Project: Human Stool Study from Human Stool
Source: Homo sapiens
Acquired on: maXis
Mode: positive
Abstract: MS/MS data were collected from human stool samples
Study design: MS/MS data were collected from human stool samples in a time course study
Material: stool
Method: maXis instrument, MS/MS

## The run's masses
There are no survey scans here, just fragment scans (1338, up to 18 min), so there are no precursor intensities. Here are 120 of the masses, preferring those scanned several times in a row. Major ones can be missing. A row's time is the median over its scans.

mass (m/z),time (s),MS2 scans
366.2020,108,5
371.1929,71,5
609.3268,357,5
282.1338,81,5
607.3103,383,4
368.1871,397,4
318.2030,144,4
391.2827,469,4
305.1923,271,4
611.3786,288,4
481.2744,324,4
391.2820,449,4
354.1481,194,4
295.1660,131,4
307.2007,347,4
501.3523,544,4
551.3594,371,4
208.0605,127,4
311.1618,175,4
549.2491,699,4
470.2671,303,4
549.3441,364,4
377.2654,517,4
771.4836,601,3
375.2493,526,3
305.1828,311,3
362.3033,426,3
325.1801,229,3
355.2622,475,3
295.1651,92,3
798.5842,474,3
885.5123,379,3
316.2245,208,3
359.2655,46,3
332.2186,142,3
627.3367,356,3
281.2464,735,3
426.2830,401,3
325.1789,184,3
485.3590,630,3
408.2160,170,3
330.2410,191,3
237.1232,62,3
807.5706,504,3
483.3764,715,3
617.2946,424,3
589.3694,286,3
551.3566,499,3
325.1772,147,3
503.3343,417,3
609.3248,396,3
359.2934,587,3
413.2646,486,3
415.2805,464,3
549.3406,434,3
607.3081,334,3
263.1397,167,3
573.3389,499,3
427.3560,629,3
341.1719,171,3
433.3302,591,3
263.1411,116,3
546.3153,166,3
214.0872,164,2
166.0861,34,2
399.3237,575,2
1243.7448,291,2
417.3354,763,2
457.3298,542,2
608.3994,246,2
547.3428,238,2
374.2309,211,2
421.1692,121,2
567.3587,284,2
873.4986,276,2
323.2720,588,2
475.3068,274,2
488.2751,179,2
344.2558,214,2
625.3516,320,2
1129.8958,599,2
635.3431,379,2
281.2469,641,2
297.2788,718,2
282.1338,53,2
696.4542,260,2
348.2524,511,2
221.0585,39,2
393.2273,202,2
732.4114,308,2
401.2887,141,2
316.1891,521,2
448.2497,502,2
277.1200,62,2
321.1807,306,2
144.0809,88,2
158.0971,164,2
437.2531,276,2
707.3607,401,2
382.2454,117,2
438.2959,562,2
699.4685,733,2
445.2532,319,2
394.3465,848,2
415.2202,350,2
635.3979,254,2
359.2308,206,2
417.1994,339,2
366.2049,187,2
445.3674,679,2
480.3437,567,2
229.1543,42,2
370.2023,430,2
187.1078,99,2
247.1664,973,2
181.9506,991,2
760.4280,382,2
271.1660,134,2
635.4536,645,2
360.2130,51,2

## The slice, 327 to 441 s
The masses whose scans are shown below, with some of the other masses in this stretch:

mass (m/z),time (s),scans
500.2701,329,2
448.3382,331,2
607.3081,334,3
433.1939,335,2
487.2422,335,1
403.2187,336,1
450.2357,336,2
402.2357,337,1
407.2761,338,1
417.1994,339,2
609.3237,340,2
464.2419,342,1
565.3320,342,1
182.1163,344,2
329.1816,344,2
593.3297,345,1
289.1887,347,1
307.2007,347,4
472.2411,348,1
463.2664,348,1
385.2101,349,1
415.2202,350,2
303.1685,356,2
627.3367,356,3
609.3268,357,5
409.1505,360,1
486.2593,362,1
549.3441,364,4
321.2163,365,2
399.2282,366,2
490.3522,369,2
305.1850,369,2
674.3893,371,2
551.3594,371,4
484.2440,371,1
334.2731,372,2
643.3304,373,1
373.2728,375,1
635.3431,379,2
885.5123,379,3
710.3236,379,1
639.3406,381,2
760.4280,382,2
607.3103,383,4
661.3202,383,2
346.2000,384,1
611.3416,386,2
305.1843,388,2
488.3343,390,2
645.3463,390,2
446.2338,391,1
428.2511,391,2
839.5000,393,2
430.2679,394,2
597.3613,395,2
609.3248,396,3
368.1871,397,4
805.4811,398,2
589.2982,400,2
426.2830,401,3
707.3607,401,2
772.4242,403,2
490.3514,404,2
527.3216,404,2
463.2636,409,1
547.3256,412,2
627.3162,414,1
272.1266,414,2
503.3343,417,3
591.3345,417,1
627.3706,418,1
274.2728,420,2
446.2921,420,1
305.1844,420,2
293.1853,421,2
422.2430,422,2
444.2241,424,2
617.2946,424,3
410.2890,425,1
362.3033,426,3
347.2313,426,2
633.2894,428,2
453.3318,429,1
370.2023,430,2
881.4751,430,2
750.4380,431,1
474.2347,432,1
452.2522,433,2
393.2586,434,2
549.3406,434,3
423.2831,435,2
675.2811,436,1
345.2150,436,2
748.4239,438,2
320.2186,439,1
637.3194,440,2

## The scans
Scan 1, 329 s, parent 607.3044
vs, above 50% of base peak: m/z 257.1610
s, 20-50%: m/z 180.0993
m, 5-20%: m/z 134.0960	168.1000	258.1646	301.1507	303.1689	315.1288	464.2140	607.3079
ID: Ion C33H43N4O7+, likely [M+H]+ of C33H42N4O7; structure open. A better scan would help confirm this.
Peaks: 134.0960 = C9H12N+; 168.1000 = C9H14NO2+; 303.1689 = C17H23N2O3+; 315.1288 = C12H19N4O6+; 464.2140 = C26H30N3O5+

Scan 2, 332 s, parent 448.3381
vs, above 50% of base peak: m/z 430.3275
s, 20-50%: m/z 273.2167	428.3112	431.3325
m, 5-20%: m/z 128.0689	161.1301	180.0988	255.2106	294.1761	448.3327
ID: Best ion formula, uncertain: C27H46NO4+.
Peaks: 128.0689 = C6H10NO2+; 161.1301 = C12H17+; 255.2106 = C19H27+; 430.3275 = C27H44NO3+ (loss of H2O)

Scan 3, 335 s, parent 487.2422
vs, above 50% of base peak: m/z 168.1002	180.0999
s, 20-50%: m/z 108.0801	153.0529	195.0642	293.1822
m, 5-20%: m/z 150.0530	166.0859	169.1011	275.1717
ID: Formula candidates: C26H35N2O7+ 0.15. By mass alone: 108.0801 C7H10N+.

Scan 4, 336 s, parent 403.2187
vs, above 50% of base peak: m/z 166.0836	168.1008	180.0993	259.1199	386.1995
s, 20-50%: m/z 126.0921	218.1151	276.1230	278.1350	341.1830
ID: No confident match or formula.

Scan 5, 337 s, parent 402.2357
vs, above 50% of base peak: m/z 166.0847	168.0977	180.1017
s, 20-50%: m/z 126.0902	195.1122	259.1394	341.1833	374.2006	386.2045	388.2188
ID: Unassigned.

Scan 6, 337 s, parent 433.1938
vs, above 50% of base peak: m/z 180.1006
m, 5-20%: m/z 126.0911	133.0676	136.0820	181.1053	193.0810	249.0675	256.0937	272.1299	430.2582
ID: Tentatively Vofopitant, COc1ccc(-n2nnnc2C(F)(F)F)cc1CNC1CCCNC1c1ccccc1 (C21H23F3N6O, [M+H]+).
Peaks: 126.0911 = C7H12NO+
Candidates for C21H23F3N6O [M+H]+, with the chance of each: Vofopitant, COc1ccc(-n2nnnc2C(F)(F)F)cc1CNC1CCCNC1c1ccccc1: 0.56; none of these: 0.44

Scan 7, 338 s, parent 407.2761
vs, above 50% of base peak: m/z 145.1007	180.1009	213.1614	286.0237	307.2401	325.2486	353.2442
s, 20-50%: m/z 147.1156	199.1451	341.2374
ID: Likely 3-alpha-7-beta-12-keto, CC(CCC(=O)O)C1CCC2C3C(O)CC4CC(O)CCC4(C)C3CC(=O)C12C or a close isomer (C24H38O5, [M+H]+). Class: Steroids and steroid derivatives.
Peaks: 145.1007 = C11H13+; 147.1156 = C11H15+; 213.1614 = C16H21+; 307.2401 = C23H31+; 325.2486 = C23H33O+; 353.2442 = C24H33O2+ (loss of 3 H2O)
Candidates for C24H38O5 [M+H]+, with the chance of each: 3-alpha-7-beta-12-keto, CC(CCC(=O)O)C1CCC2C3C(O)CC4CC(O)CCC4(C)C3CC(=O)C12C: 0.44; CC(CCC(=O)O)C1CCC2C3CCC4CC(O)CCC4(C)C3C(O)C(=O)C12C: 0.07; CC(CCC(=O)O)C1CCC2C3CCC4CC(O)CCC4(CO)C3CC(=O)C12C (in silico): 0.07; none of these: 0.42

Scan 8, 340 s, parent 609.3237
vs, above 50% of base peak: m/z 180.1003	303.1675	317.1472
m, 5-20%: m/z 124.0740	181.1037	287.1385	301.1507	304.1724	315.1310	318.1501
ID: Ion C33H45N4O7+, likely [M+H]+ of C33H44N4O7; structure open. Class: Tetrapyrroles and derivatives.
Peaks: 124.0740 = C7H10NO+; 180.1003 = C10H14NO2+; 287.1385 = C16H19N2O3+; 303.1675 = C17H23N2O3+; 315.1310 = C17H19N2O4+; 317.1472 = C17H21N2O4+

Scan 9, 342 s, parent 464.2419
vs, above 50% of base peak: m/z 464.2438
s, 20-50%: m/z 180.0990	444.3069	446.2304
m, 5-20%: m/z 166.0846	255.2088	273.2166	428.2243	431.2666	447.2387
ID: Neutral losses: H2O to 446.2304.

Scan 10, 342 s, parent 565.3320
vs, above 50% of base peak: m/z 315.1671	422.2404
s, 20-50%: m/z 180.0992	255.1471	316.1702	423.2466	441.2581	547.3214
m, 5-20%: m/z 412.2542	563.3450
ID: Neutral losses: H2O to 547.3214.

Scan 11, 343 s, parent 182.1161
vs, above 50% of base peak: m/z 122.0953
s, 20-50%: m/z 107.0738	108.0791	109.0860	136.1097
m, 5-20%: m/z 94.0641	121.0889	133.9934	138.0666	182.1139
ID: Ion C10H16NO2+, likely [M+H]+ of C10H15NO2; structure open.
Peaks: 94.0641 = C6H8N+ (loss of C4H8O2); 108.0791 = C7H10N+ (loss of C3H6O2); 122.0953 = C8H12N+ (loss of C2H4O2)

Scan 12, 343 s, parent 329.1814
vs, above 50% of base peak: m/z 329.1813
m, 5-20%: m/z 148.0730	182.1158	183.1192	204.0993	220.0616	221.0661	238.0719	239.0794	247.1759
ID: Unassigned.

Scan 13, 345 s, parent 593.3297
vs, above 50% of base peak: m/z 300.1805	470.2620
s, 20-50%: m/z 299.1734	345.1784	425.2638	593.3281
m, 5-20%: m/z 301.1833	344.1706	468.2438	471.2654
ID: Ion C33H45N4O6+, likely [M+H]+ of C33H44N4O6; structure open. Class: Tetrapyrroles and derivatives.
Peaks: 299.1734 = C18H23N2O2+; 300.1805 = C15H26NO5+; 345.1784 = C19H25N2O4+; 468.2438 = C26H34N3O5+; 470.2620 = C26H36N3O5+; 593.3281 = C33H45N4O6+ (precursor)
Candidates for C33H44N4O6 [M+H]+, with the chance of each: Urobilinogen, CCC1=C(C)C(Cc2[nH]c(Cc3[nH]c(CC4NC(=O)C(C)=C4CC)c(C)c3CCC(=O)O)c(CCC(=O)O)c2C)NC1=O: 0.49; CCC=C(C)C(Cc1[nH]c(C=C2N=C(CC3NC(=O)C(C)=C3CC)C(C)=C2CCC(=O)O)c(CCC(=O)O)c1C)NC=O: 0.04; none of these: 0.47

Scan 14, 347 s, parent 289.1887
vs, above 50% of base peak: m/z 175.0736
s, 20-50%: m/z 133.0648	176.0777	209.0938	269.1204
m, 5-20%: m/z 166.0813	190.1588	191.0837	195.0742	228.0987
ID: Formula candidates: C17H25N2O2+ 0.10.

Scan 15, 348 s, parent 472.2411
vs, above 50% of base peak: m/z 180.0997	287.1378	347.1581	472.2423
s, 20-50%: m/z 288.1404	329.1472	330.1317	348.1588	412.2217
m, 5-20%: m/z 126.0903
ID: Ion C25H34N3O6+, likely [M+H]+ of C25H33N3O6; structure open. Class: Tetrapyrroles and derivatives.
Peaks: 126.0903 = C7H12NO+; 180.0997 = C10H14NO2+; 287.1378 = C16H19N2O3+; 329.1472 = C18H21N2O4+; 330.1317 = C18H20NO5+; 347.1581 = C18H23N2O5+; 412.2217 = C23H30N3O4+ (loss of C2H4O2); 472.2423 = C25H34N3O6+ (precursor)

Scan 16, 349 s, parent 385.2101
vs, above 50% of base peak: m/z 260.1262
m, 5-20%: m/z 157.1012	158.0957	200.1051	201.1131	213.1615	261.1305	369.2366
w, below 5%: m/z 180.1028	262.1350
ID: Best ion formula, uncertain: C22H29N2O4+.
Peaks: 157.1012 = C12H13+; 158.0957 = C11H12N+; 200.1051 = C13H14NO+; 213.1615 = C16H21+; 260.1262 = C15H18NO3+

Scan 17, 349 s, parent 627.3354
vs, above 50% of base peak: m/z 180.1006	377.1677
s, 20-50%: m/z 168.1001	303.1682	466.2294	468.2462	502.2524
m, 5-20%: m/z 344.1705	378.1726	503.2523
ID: Ion C33H47N4O8+, likely [M+H]+ of C33H46N4O8; structure open. Class: Tetrapyrroles and derivatives. A better scan would help confirm this.
Peaks: 168.1001 = C9H14NO2+; 180.1006 = C10H14NO2+; 303.1682 = C17H23N2O3+; 377.1677 = C19H25N2O6+; 466.2294 = C26H32N3O5+; 468.2462 = C26H34N3O5+; 503.2523 = C30H35N2O5+

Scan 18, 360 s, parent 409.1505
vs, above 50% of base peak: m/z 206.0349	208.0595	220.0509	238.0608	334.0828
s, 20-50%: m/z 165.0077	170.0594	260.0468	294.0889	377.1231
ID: Tentative: amlodipine (C20H25ClN2O5, [M+H]+), CCOC(=O)C1=C(COCCN)NC(C)=C(C(=O)OC)C1c1ccccc1Cl, or a close isomer. The spectrum does not separate it from CCOC(O)=C1C(COCCN)=NC(C)=C(C(=O)OC)C1c1ccccc1Cl. Compound class: Organoheterocyclic compounds > Pyridines and derivatives.
Peaks: 170.0594 = C11H8NO+; 206.0349 = C11H9ClNO+; 208.0595 = C10H10NO4+; 220.0509 = C12H11ClNO+; 238.0608 = C12H13ClNO2+; 260.0468 = C14H11ClNO2+; 294.0889 = C15H17ClNO3+; 334.0828 = C17H17ClNO4+ (loss of C3H9NO); 377.1231 = C19H22ClN2O4+ (loss of CH4O)

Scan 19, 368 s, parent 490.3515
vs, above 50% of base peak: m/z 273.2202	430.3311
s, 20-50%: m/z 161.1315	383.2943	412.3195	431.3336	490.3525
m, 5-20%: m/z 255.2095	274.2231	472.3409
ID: The ion is C29H48NO5+.
Peaks: 161.1315 = C12H17+; 255.2095 = C19H27+; 273.2202 = C19H29O+; 383.2943 = C26H39O2+; 412.3195 = C27H42NO2+ (loss of C2H6O3); 430.3311 = C27H44NO3+ (loss of C2H4O2); 472.3409 = C29H46NO4+ (loss of H2O); 490.3525 = C29H48NO5+ (precursor)

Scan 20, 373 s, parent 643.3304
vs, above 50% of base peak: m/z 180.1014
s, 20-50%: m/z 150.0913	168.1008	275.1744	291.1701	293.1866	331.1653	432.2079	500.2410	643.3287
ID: Best ion formula, uncertain: C28H47N6O11+. This spectrum alone may not be enough to confirm it.
Peaks: 150.0913 = C9H12NO+; 168.1008 = C9H14NO2+; 180.1014 = C10H14NO2+; 275.1744 = C16H23N2O2+; 643.3287 = C28H47N6O11+ (precursor)

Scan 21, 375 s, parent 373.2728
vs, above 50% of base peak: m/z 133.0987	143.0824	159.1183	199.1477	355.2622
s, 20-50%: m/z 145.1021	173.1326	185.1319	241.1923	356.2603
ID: The ion is C24H37O3+.

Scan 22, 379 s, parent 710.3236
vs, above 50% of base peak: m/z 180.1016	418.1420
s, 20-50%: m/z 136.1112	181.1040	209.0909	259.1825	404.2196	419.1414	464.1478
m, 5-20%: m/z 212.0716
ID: By mass alone: 136.1112 C9H14N+.

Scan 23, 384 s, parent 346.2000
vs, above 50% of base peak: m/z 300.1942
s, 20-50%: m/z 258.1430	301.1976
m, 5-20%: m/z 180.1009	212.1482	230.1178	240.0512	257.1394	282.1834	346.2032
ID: Best ion formula, uncertain: C20H28NO4+.
Peaks: 180.1009 = C10H14NO2+; 230.1178 = C14H16NO2+; 282.1834 = C19H24NO+ (loss of CH2O2 + H2O); 300.1942 = C19H26NO2+ (loss of CH2O2); 346.2032 = C20H28NO4+ (precursor)

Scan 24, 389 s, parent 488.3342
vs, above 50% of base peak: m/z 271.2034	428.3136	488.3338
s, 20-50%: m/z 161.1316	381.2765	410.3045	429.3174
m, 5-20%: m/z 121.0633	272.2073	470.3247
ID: Ion C29H46NO5+, likely [M+H]+ of C29H45NO5; structure open. Class: Steroids and steroid derivatives.
Peaks: 121.0633 = C8H9O+; 161.1316 = C12H17+; 271.2034 = C19H27O+; 381.2765 = C26H37O2+; 410.3045 = C27H40NO2+ (loss of C2H6O3); 428.3136 = C27H42NO3+ (loss of C2H4O2); 470.3247 = C29H44NO4+ (loss of H2O); 488.3338 = C29H46NO5+ (precursor)

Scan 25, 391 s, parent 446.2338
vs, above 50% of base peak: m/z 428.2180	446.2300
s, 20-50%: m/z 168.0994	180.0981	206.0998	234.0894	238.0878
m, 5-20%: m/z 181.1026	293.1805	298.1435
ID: Unassigned.

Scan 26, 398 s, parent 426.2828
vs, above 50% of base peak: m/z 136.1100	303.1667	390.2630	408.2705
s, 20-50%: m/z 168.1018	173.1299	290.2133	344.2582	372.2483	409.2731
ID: Ion C23H40NO6+, likely [M+H]+ of C23H39NO6; structure open.
Peaks: 136.1100 = C9H14N+; 168.1018 = C9H14NO2+; 344.2582 = C22H34NO2+; 390.2630 = C23H36NO4+ (loss of 2 H2O); 408.2705 = C23H38NO5+ (loss of H2O)
Candidates for C23H39NO6 [M+H]+, with the chance of each: Prostaglandin E2 serinol amide, CCCCCC(O)C=CC1C(O)CC(=O)C1CC=CCCCC(=O)NC(CO)CO: 0.23; PGD2-dihydroxypropanylamine, CCCCCC(O)C=CC1C(=O)CC(O)C1CC=CCCCC(=O)NC(CO)CO: 0.04; none of these: 0.73

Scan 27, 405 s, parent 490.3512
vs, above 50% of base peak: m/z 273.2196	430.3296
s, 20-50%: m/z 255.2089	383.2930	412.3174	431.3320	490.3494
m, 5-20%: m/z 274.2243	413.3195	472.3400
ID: Ion C29H48NO5+, likely [M+H]+ of C29H47NO5; structure open.
Peaks: 255.2089 = C19H27+; 273.2196 = C19H29O+; 383.2930 = C26H39O2+; 412.3174 = C27H42NO2+ (loss of C2H6O3); 430.3296 = C27H44NO3+ (loss of C2H4O2); 472.3400 = C29H46NO4+ (loss of H2O); 490.3494 = C29H48NO5+ (precursor)
Candidates for C29H47NO5 [M+H]+, with the chance of each: CC(=O)OC1CC(CO)CNC12OC1CC3C4CCC5CC(O)CCC5(C)C4CCC3(C)C1C2C (in silico): 0.15; CC(=O)OC1CCC2(C)C(CCC3C2CCC2(C)C3CC3OC4(NCC(CO)CC4O)C(C)C32)C1 (in silico): 0.03; none of these: 0.82

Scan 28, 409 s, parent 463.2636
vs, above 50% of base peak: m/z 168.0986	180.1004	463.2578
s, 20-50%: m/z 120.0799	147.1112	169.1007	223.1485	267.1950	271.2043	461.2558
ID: By mass alone: 169.1007 C13H13+, 147.1112 C6H15N2O2+, 120.0799 C8H10N+. Often a marker: 120.0799 (phenylalanine immonium); isomers are possible.

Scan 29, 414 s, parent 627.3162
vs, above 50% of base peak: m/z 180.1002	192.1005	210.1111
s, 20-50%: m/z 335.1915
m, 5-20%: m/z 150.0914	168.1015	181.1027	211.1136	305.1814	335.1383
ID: By mass alone: 150.0914 C9H12NO+.

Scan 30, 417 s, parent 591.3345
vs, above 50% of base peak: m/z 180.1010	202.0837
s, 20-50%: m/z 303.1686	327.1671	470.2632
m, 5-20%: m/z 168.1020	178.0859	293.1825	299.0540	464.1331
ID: Unknown.

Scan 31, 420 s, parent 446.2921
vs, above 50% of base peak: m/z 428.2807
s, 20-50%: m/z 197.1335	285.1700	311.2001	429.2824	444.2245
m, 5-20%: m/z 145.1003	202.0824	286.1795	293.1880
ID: Neutral losses: H2O to 428.2807. By mass alone: 145.1003 C11H13+.

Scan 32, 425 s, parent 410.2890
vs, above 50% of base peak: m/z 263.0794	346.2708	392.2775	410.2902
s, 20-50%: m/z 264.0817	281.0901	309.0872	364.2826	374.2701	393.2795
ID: The ion is C23H40NO5+.

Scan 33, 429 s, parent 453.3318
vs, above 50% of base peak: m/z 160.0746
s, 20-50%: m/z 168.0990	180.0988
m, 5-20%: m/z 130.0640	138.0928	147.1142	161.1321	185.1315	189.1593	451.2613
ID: By mass alone: 161.1321 C12H17+.

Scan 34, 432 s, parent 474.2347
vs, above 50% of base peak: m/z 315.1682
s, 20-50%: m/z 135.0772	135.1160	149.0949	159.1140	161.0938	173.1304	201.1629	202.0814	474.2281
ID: Best ion formula, uncertain: C26H33N3NaO4+. Another ion of the same compound would help confirm this.
Peaks: 135.0772 = C7H12NaO+; 135.1160 = C10H15+; 149.0949 = C10H13O+; 201.1629 = C15H21+; 474.2281 = C26H33N3NaO4+ (precursor)

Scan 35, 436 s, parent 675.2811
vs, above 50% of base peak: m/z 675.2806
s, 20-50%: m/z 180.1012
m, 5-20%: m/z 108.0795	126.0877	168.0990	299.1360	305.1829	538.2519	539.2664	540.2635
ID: Unassigned.

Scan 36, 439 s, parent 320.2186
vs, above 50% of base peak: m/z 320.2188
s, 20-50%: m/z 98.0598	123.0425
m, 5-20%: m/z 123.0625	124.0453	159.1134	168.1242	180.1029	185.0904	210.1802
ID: Best ion formula, uncertain: C19H30NO3+. A better scan would help confirm this.

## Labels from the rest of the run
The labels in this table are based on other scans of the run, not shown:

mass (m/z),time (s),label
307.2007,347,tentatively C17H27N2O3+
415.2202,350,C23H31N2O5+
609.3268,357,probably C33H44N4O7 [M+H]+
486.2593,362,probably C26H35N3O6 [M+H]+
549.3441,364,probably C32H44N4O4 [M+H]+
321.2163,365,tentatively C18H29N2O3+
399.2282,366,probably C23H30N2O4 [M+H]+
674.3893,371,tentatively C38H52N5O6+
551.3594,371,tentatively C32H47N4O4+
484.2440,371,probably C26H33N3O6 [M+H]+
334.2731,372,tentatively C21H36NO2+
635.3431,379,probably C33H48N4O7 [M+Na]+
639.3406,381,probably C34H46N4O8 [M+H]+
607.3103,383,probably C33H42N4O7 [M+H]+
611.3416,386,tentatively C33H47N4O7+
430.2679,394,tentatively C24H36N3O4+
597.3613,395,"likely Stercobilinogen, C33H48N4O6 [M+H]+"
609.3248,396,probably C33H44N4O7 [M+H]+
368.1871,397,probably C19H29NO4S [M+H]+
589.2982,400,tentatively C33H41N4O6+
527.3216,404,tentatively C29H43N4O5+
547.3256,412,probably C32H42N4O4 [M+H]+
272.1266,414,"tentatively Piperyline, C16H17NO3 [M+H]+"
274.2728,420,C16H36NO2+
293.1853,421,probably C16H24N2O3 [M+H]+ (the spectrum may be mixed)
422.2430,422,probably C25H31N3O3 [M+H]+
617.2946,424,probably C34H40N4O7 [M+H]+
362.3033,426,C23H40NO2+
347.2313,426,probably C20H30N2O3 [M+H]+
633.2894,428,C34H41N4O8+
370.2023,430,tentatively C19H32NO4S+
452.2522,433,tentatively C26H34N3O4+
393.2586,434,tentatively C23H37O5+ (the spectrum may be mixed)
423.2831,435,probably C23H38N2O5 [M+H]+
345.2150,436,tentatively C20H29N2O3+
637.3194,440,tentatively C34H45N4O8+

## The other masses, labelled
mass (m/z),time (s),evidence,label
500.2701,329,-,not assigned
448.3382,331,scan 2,tentatively C27H46NO4+
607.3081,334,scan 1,probably C33H42N4O7 [M+H]+
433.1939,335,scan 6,"tentatively Vofopitant, C21H23F3N6O [M+H]+"
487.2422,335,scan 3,not assigned
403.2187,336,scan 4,not assigned
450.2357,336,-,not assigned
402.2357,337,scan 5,not assigned
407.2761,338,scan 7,"likely 3-alpha-7-beta-12-keto or an isomer, C24H38O5 [M+H]+"
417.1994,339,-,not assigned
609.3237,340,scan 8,probably C33H44N4O7 [M+H]+
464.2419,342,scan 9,not assigned
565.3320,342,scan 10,not assigned
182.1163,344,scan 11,probably C10H15NO2 [M+H]+
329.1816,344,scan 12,not assigned
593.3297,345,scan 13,probably C33H44N4O6 [M+H]+
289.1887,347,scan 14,not assigned
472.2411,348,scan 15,probably C25H33N3O6 [M+H]+
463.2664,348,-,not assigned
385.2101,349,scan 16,tentatively C22H29N2O4+
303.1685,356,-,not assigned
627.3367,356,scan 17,probably C33H46N4O8 [M+H]+
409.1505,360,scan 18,"tentatively amlodipine or an isomer, C20H25ClN2O5 [M+H]+"
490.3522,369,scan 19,C29H48NO5+
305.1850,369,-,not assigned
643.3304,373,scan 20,tentatively C28H47N6O11+
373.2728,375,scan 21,probably C24H37O3+
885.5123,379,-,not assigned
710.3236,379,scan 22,not assigned
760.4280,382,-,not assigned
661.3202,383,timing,probably [M+Na]+ of the molecule that gives 639.3406 (C34H46N4O8)
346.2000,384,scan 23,tentatively C20H28NO4+
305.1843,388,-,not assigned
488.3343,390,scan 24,probably C29H45NO5 [M+H]+
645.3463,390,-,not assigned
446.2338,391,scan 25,not assigned
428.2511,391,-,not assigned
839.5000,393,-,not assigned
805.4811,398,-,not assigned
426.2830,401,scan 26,probably C23H39NO6 [M+H]+
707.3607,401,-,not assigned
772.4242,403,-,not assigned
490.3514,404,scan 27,probably C29H47NO5 [M+H]+
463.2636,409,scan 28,not assigned
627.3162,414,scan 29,not assigned
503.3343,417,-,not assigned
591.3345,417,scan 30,not assigned
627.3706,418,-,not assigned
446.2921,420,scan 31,not assigned
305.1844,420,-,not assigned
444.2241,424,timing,probably [M+Na]+ of the molecule that gives 422.2430 (C25H31N3O3)
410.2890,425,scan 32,probably C23H40NO5+
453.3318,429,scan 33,not assigned
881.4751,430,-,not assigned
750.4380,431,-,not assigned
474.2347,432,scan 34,tentatively C26H33N3NaO4+
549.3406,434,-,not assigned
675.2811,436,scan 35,not assigned
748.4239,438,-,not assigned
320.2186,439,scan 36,tentatively C19H30NO3+

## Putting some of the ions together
- At 381 s, 2 masses probably come from one molecule, C34H46N4O8: 639.3406 [M+H]+ and 661.3202 [M+Na]+.
- At 422 s, 2 masses probably come from one molecule, C25H31N3O3: 422.2430 [M+H]+ and 444.2241 [M+Na]+.